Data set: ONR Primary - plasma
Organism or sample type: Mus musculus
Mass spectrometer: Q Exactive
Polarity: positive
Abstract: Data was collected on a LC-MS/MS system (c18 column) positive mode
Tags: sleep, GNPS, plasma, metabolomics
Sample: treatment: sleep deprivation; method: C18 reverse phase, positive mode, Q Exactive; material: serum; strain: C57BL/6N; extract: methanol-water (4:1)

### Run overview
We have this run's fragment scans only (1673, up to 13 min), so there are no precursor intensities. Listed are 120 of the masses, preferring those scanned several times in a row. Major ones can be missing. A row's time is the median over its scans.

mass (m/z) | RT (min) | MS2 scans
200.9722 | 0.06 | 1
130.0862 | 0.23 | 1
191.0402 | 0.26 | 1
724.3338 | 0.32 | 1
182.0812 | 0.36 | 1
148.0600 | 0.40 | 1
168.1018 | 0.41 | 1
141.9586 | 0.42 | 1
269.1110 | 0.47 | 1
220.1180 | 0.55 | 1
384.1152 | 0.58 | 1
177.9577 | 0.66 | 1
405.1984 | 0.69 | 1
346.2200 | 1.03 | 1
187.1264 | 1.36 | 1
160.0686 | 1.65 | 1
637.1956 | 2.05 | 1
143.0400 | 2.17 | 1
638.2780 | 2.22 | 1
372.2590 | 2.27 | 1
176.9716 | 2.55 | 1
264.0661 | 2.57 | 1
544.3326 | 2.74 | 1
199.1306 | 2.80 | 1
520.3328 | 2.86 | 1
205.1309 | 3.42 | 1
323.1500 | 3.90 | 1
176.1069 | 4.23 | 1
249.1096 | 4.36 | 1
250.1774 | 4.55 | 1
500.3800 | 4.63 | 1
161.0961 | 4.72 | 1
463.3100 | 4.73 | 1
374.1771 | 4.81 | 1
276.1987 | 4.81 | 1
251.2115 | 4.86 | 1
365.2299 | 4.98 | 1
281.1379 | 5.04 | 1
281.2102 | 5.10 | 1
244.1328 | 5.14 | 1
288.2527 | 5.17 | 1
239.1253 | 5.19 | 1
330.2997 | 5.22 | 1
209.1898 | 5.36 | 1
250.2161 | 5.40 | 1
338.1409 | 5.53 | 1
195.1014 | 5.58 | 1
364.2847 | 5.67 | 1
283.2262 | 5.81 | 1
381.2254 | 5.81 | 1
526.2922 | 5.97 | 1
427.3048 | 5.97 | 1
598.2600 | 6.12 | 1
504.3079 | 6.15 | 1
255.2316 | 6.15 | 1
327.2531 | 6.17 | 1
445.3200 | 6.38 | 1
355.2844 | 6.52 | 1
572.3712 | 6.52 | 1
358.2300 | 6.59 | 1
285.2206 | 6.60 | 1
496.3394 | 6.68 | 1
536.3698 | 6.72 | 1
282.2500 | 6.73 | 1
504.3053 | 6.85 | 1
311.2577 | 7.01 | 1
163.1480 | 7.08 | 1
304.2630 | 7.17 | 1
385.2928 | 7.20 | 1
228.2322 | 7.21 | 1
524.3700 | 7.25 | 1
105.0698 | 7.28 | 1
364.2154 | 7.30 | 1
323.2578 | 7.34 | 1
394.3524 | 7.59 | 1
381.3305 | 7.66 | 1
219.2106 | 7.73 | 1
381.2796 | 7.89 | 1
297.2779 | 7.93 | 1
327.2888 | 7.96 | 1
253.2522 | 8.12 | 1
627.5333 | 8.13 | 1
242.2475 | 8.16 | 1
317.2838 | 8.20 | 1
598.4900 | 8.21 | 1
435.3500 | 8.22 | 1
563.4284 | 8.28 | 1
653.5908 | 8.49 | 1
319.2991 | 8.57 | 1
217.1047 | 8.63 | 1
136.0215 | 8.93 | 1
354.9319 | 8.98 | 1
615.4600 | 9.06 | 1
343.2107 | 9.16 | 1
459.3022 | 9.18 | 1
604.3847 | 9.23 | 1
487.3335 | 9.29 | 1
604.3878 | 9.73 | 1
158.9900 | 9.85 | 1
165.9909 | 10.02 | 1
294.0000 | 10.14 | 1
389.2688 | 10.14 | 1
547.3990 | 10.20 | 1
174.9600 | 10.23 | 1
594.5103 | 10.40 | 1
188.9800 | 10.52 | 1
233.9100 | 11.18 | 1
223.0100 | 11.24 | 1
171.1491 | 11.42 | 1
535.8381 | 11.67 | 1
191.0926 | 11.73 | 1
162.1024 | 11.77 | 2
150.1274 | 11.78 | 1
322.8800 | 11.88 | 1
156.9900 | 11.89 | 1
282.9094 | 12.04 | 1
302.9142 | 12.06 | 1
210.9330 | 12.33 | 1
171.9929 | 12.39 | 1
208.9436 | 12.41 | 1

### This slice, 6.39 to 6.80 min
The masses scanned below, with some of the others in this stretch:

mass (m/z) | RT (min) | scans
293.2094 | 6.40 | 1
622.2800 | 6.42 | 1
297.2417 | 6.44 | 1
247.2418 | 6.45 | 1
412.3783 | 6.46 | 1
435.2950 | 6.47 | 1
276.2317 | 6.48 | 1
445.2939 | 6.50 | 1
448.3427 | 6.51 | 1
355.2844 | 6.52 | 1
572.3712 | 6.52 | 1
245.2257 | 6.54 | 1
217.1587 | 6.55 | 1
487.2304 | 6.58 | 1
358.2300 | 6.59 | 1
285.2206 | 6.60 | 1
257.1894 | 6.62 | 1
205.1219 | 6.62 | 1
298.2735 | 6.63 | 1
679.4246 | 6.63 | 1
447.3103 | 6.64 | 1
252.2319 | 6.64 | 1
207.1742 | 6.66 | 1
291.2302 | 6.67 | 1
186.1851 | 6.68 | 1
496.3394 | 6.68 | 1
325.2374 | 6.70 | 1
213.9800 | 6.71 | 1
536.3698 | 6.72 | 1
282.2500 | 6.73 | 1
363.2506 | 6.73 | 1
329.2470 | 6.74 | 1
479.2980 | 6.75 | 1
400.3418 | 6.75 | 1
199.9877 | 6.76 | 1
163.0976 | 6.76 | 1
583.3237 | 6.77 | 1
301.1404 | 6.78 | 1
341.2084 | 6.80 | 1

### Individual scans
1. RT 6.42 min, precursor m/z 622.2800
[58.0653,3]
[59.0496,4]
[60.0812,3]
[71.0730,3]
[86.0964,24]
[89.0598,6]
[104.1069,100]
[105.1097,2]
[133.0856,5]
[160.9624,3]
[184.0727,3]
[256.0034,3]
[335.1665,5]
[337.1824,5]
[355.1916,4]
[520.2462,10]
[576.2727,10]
Ranked ion formulas (unconfirmed): C38H40NO7+ 0.65. If right, neutral C38H39NO7, [M+H]+. If C38H40NO7+: assigned product ions: 576.2727 C37H38NO5+, 104.1069 C5H14NO+, 86.0964 C5H12N+.

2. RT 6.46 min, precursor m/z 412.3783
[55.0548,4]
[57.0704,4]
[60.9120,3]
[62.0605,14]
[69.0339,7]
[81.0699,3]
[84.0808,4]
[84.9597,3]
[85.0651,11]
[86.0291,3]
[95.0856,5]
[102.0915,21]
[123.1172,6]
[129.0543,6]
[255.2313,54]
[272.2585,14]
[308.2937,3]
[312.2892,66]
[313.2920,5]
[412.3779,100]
C25H50NO3+; most likely C25H49NO3 as [M+H]+. No structure assigned. Confidence 0.88. Likely class: Fatty Acyls.
Peaks: 55.0548 C4H7+ | 57.0704 C4H9+ | 62.0605 C2H8NO+ | 69.0339 C4H5O+ | 81.0699 C6H9+ | 84.0808 C5H10N+ | 85.0651 C5H9O+ | 95.0856 C7H11+ | 102.0915 C5H12NO+ | 123.1172 C9H15+ | 129.0543 C6H9O3+ | 255.2313 C16H31O2+ | 272.2585 C16H34NO2+ | 308.2937 C20H38NO+ | 312.2892 C19H38NO2+ | 412.3779 C25H50NO3+ (precursor)
Candidates for C25H49NO3 [M+H]+, with the chance of each: CCCCCCCCCCCCCC(=O)OCCN1C(C)(C)CC(O)CC1(C)C (in silico) 18% | not listed 82%

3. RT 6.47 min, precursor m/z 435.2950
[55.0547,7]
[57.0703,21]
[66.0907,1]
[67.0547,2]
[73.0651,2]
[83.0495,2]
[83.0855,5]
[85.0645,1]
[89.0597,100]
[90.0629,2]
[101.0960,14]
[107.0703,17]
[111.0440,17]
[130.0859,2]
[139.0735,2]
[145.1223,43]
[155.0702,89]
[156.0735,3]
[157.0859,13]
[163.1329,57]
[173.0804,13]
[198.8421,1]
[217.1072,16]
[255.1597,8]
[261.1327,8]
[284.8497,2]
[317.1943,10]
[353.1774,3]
Neutral formula C22H42O8 ([M+H]+); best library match Bis[2-(2-butoxyethoxy)ethyl] hexandioate, SMILES CCCCOCCOCCOC(=O)CCCCC(=O)OCCOCCOCCCC.
Peaks: 55.0547 C4H7+ | 57.0703 C4H9+ (*CCCC) | 67.0547 C5H7+ | 73.0651 C4H9O+ (*OCCCC) | 83.0495 C5H7O+ | 83.0855 C6H11+ | 85.0645 C5H9O+ | 89.0597 C4H9O2+ | 101.0960 C6H13O+ (*CCOCCCC) | 107.0703 C4H11O3+ | 111.0440 C6H7O2+ | 145.1223 C8H17O2+ (*CCOCCOCCCC) | 155.0702 C8H11O3+ | 157.0859 C8H13O3+ | 163.1329 C8H19O3+ (*OCCOCCOCCCC) | 173.0804 C8H13O4+ | 217.1072 C10H17O5+ | 261.1327 C12H21O6+

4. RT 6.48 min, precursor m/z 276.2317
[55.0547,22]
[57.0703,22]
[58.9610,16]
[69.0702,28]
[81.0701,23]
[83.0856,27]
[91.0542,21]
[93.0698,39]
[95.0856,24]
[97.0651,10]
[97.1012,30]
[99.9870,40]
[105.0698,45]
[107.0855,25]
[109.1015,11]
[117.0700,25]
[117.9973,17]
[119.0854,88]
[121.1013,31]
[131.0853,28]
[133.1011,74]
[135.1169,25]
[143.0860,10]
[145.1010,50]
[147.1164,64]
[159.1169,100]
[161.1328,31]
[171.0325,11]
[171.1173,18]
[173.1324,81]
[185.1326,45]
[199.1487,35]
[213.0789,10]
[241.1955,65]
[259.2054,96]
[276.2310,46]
Best ion formula, uncertain: C18H30NO+. Confidence 0.78.
Peaks: 55.0547 C4H7+ | 57.0703 C4H9+ | 69.0702 C5H9+ | 81.0701 C6H9+ | 83.0856 C6H11+ | 91.0542 C7H7+ | 93.0698 C7H9+ | 95.0856 C7H11+ | 97.0651 C6H9O+ | 97.1012 C7H13+ | 105.0698 C8H9+ | 107.0855 C8H11+ | 109.1015 C8H13+ | 117.0700 C9H9+ | 119.0854 C9H11+ | 121.1013 C9H13+ | 131.0853 C10H11+ | 133.1011 C10H13+ | 135.1169 C10H15+ | 143.0860 C11H11+ | 145.1010 C11H13+ | 147.1164 C11H15+ | 159.1169 C12H15+ | 161.1328 C12H17+ | 173.1324 C13H17+ | 199.1487 C15H19+ | 241.1955 C18H25+ loss of H2O + NH3 | 259.2054 C18H27O+ loss of NH3 | 276.2310 C18H30NO+ (precursor)

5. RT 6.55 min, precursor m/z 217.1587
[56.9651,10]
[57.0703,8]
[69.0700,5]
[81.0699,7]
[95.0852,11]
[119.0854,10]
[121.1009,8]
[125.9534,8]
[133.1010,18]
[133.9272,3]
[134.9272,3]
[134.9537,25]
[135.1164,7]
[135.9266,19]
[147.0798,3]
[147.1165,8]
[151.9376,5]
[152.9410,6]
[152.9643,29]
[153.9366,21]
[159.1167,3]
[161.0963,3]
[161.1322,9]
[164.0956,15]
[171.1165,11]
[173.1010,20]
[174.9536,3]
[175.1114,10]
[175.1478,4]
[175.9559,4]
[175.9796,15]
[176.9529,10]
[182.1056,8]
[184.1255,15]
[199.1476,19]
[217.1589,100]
Best ion formula, uncertain: C15H21O+. Possibly formed in the source.

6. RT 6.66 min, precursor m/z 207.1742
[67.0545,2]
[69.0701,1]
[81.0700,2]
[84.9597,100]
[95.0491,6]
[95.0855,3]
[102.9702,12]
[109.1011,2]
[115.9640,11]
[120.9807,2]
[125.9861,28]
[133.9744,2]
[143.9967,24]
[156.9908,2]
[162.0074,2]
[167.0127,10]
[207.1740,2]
Best ion formula, uncertain: C14H23O+. This scan alone may not settle the call. Some main peaks are unassigned, so the spectrum may be mixed.

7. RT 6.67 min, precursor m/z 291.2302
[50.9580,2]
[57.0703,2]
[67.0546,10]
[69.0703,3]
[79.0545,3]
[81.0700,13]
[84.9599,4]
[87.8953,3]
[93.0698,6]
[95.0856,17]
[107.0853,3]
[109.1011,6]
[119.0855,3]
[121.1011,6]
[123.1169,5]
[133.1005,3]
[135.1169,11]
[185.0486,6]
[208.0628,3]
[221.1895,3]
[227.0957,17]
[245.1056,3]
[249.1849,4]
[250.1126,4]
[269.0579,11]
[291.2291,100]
Best ion formula, uncertain: C17H32NaO2+. Confidence 0.54.
Peaks: 57.0703 C4H9+ | 67.0546 C5H7+ | 69.0703 C5H9+ | 79.0545 C6H7+ | 81.0700 C6H9+ | 93.0698 C7H9+ | 95.0856 C7H11+ | 107.0853 C8H11+ | 109.1011 C8H13+ | 119.0855 C9H11+ | 121.1011 C9H13+ | 123.1169 C9H15+ | 133.1005 C10H13+ | 135.1169 C10H15+ | 221.1895 C15H25O+ | 291.2291 C17H32NaO2+ (precursor)

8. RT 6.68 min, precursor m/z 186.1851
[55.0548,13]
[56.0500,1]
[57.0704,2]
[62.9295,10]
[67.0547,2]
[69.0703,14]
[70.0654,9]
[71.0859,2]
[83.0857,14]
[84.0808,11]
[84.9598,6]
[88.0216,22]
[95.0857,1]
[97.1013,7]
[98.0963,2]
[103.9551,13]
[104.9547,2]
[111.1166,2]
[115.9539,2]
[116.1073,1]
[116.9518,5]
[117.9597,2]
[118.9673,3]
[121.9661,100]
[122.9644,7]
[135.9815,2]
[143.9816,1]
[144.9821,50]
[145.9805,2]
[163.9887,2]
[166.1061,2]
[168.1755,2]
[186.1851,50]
Composition C11H24NO+; not identified further. Possibly formed in the source. Some main peaks are unassigned, so the spectrum may be mixed.

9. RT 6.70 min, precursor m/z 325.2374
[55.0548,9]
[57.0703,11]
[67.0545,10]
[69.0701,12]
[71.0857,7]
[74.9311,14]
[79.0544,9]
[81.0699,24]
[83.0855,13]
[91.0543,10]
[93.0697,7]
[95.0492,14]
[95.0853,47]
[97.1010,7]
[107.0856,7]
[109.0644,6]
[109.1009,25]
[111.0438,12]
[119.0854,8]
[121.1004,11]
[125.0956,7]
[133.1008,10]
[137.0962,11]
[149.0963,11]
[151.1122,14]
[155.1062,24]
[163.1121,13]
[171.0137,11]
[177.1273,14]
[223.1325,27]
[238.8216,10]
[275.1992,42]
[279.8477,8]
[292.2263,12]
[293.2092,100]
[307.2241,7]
Composition C19H33O4+; not identified further. Confidence 1.00.
Peaks: 55.0548 C4H7+ | 57.0703 C4H9+ | 67.0545 C5H7+ | 69.0701 C5H9+ | 71.0857 C5H11+ | 79.0544 C6H7+ | 81.0699 C6H9+ | 83.0855 C6H11+ | 91.0543 C7H7+ | 93.0697 C7H9+ | 95.0492 C6H7O+ | 95.0853 C7H11+ | 97.1010 C7H13+ | 107.0856 C8H11+ | 109.0644 C7H9O+ | 109.1009 C8H13+ | 111.0438 C6H7O2+ | 119.0854 C9H11+ | 121.1004 C9H13+ | 125.0956 C8H13O+ | 133.1008 C10H13+ | 137.0962 C9H13O+ | 149.0963 C10H13O+ | 151.1122 C10H15O+ | 155.1062 C9H15O2+ | 163.1121 C11H15O+ | 177.1273 C12H17O+ | 223.1325 C13H19O3+

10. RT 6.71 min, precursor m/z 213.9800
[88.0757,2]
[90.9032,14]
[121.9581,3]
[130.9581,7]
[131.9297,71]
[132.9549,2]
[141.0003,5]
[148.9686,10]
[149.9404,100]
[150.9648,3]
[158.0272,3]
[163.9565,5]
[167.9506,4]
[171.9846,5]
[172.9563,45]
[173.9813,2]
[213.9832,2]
Reads as inorganic or metal-containing ion. Confidence 0.80.

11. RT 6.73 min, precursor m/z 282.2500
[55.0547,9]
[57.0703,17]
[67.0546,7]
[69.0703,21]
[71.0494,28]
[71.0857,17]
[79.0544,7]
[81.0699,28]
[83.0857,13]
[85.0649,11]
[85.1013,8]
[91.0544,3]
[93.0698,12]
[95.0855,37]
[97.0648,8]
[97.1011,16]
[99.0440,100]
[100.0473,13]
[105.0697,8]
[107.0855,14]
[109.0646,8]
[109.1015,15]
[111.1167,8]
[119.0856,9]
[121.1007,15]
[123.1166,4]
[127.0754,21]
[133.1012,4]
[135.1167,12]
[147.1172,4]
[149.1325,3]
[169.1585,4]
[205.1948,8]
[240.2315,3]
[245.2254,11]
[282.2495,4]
By mass alone: 85.1013 C6H13+, 81.0699 C6H9+, 79.0544 C6H7+, 71.0857 C5H11+, 71.0494 C4H7O+, 69.0703 C5H9+, 67.0546 C5H7+, 57.0703 C4H9+, 55.0547 C4H7+.

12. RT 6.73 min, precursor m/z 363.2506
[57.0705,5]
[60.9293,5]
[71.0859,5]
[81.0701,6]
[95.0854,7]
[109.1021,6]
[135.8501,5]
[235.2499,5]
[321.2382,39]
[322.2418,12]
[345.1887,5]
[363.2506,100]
Best ion formula, uncertain: C20H36NaO4+. This scan alone may not settle the call.

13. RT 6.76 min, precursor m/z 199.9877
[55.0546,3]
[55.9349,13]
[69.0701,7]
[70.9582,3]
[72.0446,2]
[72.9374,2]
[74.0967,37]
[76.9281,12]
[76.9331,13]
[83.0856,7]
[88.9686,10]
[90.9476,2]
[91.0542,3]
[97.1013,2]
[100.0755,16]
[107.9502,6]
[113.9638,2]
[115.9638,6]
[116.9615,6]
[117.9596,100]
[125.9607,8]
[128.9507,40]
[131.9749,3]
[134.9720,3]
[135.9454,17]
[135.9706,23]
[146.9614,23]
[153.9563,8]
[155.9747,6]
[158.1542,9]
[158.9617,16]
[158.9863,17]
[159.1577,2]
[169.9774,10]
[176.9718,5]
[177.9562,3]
Reads as inorganic or metal-containing ion. Confidence 0.80.

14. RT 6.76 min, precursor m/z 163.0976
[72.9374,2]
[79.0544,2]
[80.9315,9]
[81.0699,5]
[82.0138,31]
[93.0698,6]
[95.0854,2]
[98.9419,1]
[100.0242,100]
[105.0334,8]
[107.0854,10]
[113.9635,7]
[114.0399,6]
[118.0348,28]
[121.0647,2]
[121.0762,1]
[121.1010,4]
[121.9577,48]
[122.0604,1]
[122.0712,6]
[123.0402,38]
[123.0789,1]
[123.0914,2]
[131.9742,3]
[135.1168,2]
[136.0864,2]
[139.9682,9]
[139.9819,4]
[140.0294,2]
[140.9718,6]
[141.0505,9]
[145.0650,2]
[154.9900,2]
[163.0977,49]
Best ion formula, uncertain: C8H11N4+. The call may need more than this one scan. Some main peaks are unassigned, so the spectrum may be mixed.

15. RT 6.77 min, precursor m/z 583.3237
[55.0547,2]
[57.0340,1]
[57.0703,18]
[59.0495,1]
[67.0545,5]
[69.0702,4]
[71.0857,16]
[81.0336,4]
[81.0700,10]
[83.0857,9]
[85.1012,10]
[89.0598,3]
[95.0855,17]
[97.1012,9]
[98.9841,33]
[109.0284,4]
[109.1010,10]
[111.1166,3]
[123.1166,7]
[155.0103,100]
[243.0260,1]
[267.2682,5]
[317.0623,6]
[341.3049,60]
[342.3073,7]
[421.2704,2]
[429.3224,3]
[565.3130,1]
Likely the lipid LPI 18:0 (C27H53O12P, [M+H-H2O]+). Confidence 0.85.
Peaks: 57.0703 C4H9+ | 67.0545 C5H7+ | 71.0857 C5H11+ | 81.0336 C5H5O+ | 81.0700 C6H9+ | 83.0857 C6H11+ | 85.1012 C6H13+ | 95.0855 C7H11+ | 97.1012 C7H13+ | 98.9841 H4O4P+ | 109.0284 C6H5O2+ | 109.1010 C8H13+ | 123.1166 C9H15+ | 155.0103 C3H8O5P+ | 267.2682 C18H35O+ | 317.0623 C9H18O10P+ | 341.3049 C21H41O3+

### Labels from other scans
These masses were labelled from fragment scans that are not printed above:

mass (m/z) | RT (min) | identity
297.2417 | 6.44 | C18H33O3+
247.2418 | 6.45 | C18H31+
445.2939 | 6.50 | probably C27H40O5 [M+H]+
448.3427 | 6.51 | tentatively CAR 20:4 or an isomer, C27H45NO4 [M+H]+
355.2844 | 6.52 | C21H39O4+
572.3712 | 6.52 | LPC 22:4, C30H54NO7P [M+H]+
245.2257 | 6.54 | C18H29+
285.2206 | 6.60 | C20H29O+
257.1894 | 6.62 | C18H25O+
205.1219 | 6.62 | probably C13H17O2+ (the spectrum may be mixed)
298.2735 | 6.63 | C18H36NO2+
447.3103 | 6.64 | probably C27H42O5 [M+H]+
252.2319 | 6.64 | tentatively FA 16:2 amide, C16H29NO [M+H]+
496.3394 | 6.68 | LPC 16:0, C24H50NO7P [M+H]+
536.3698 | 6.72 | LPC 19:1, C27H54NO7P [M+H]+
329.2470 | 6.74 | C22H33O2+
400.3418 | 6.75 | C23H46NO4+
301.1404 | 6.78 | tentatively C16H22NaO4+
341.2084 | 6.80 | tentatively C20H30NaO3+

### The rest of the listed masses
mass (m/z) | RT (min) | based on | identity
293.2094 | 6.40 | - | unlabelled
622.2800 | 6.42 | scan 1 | unlabelled
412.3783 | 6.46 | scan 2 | probably C25H49NO3 [M+H]+
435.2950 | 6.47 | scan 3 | putatively Bis[2-(2-butoxyethoxy)ethyl] hexandioate, C22H42O8 [M+H]+, usually a lab contaminant
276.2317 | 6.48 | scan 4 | tentatively C18H30NO+
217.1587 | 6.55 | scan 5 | tentatively C15H21O+
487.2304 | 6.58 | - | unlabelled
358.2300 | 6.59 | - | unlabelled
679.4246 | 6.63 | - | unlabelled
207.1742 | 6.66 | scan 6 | tentatively C14H23O+ (the spectrum may be mixed)
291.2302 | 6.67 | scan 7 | tentatively C17H32NaO2+
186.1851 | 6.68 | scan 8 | probably C11H24NO+ (the spectrum may be mixed)
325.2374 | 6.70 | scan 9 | C19H33O4+
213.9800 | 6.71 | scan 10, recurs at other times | probably an inorganic or metal-containing ion (perhaps background, or a peak's tail)
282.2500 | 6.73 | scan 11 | unlabelled
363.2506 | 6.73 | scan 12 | tentatively C20H36NaO4+
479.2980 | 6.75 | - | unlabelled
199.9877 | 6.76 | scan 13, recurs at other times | probably an inorganic or metal-containing ion (perhaps background, or a peak's tail)
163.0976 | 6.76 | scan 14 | tentatively C8H11N4+ (the spectrum may be mixed)
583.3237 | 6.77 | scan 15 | likely LPI 18:0, C27H53O12P [M+H-H2O]+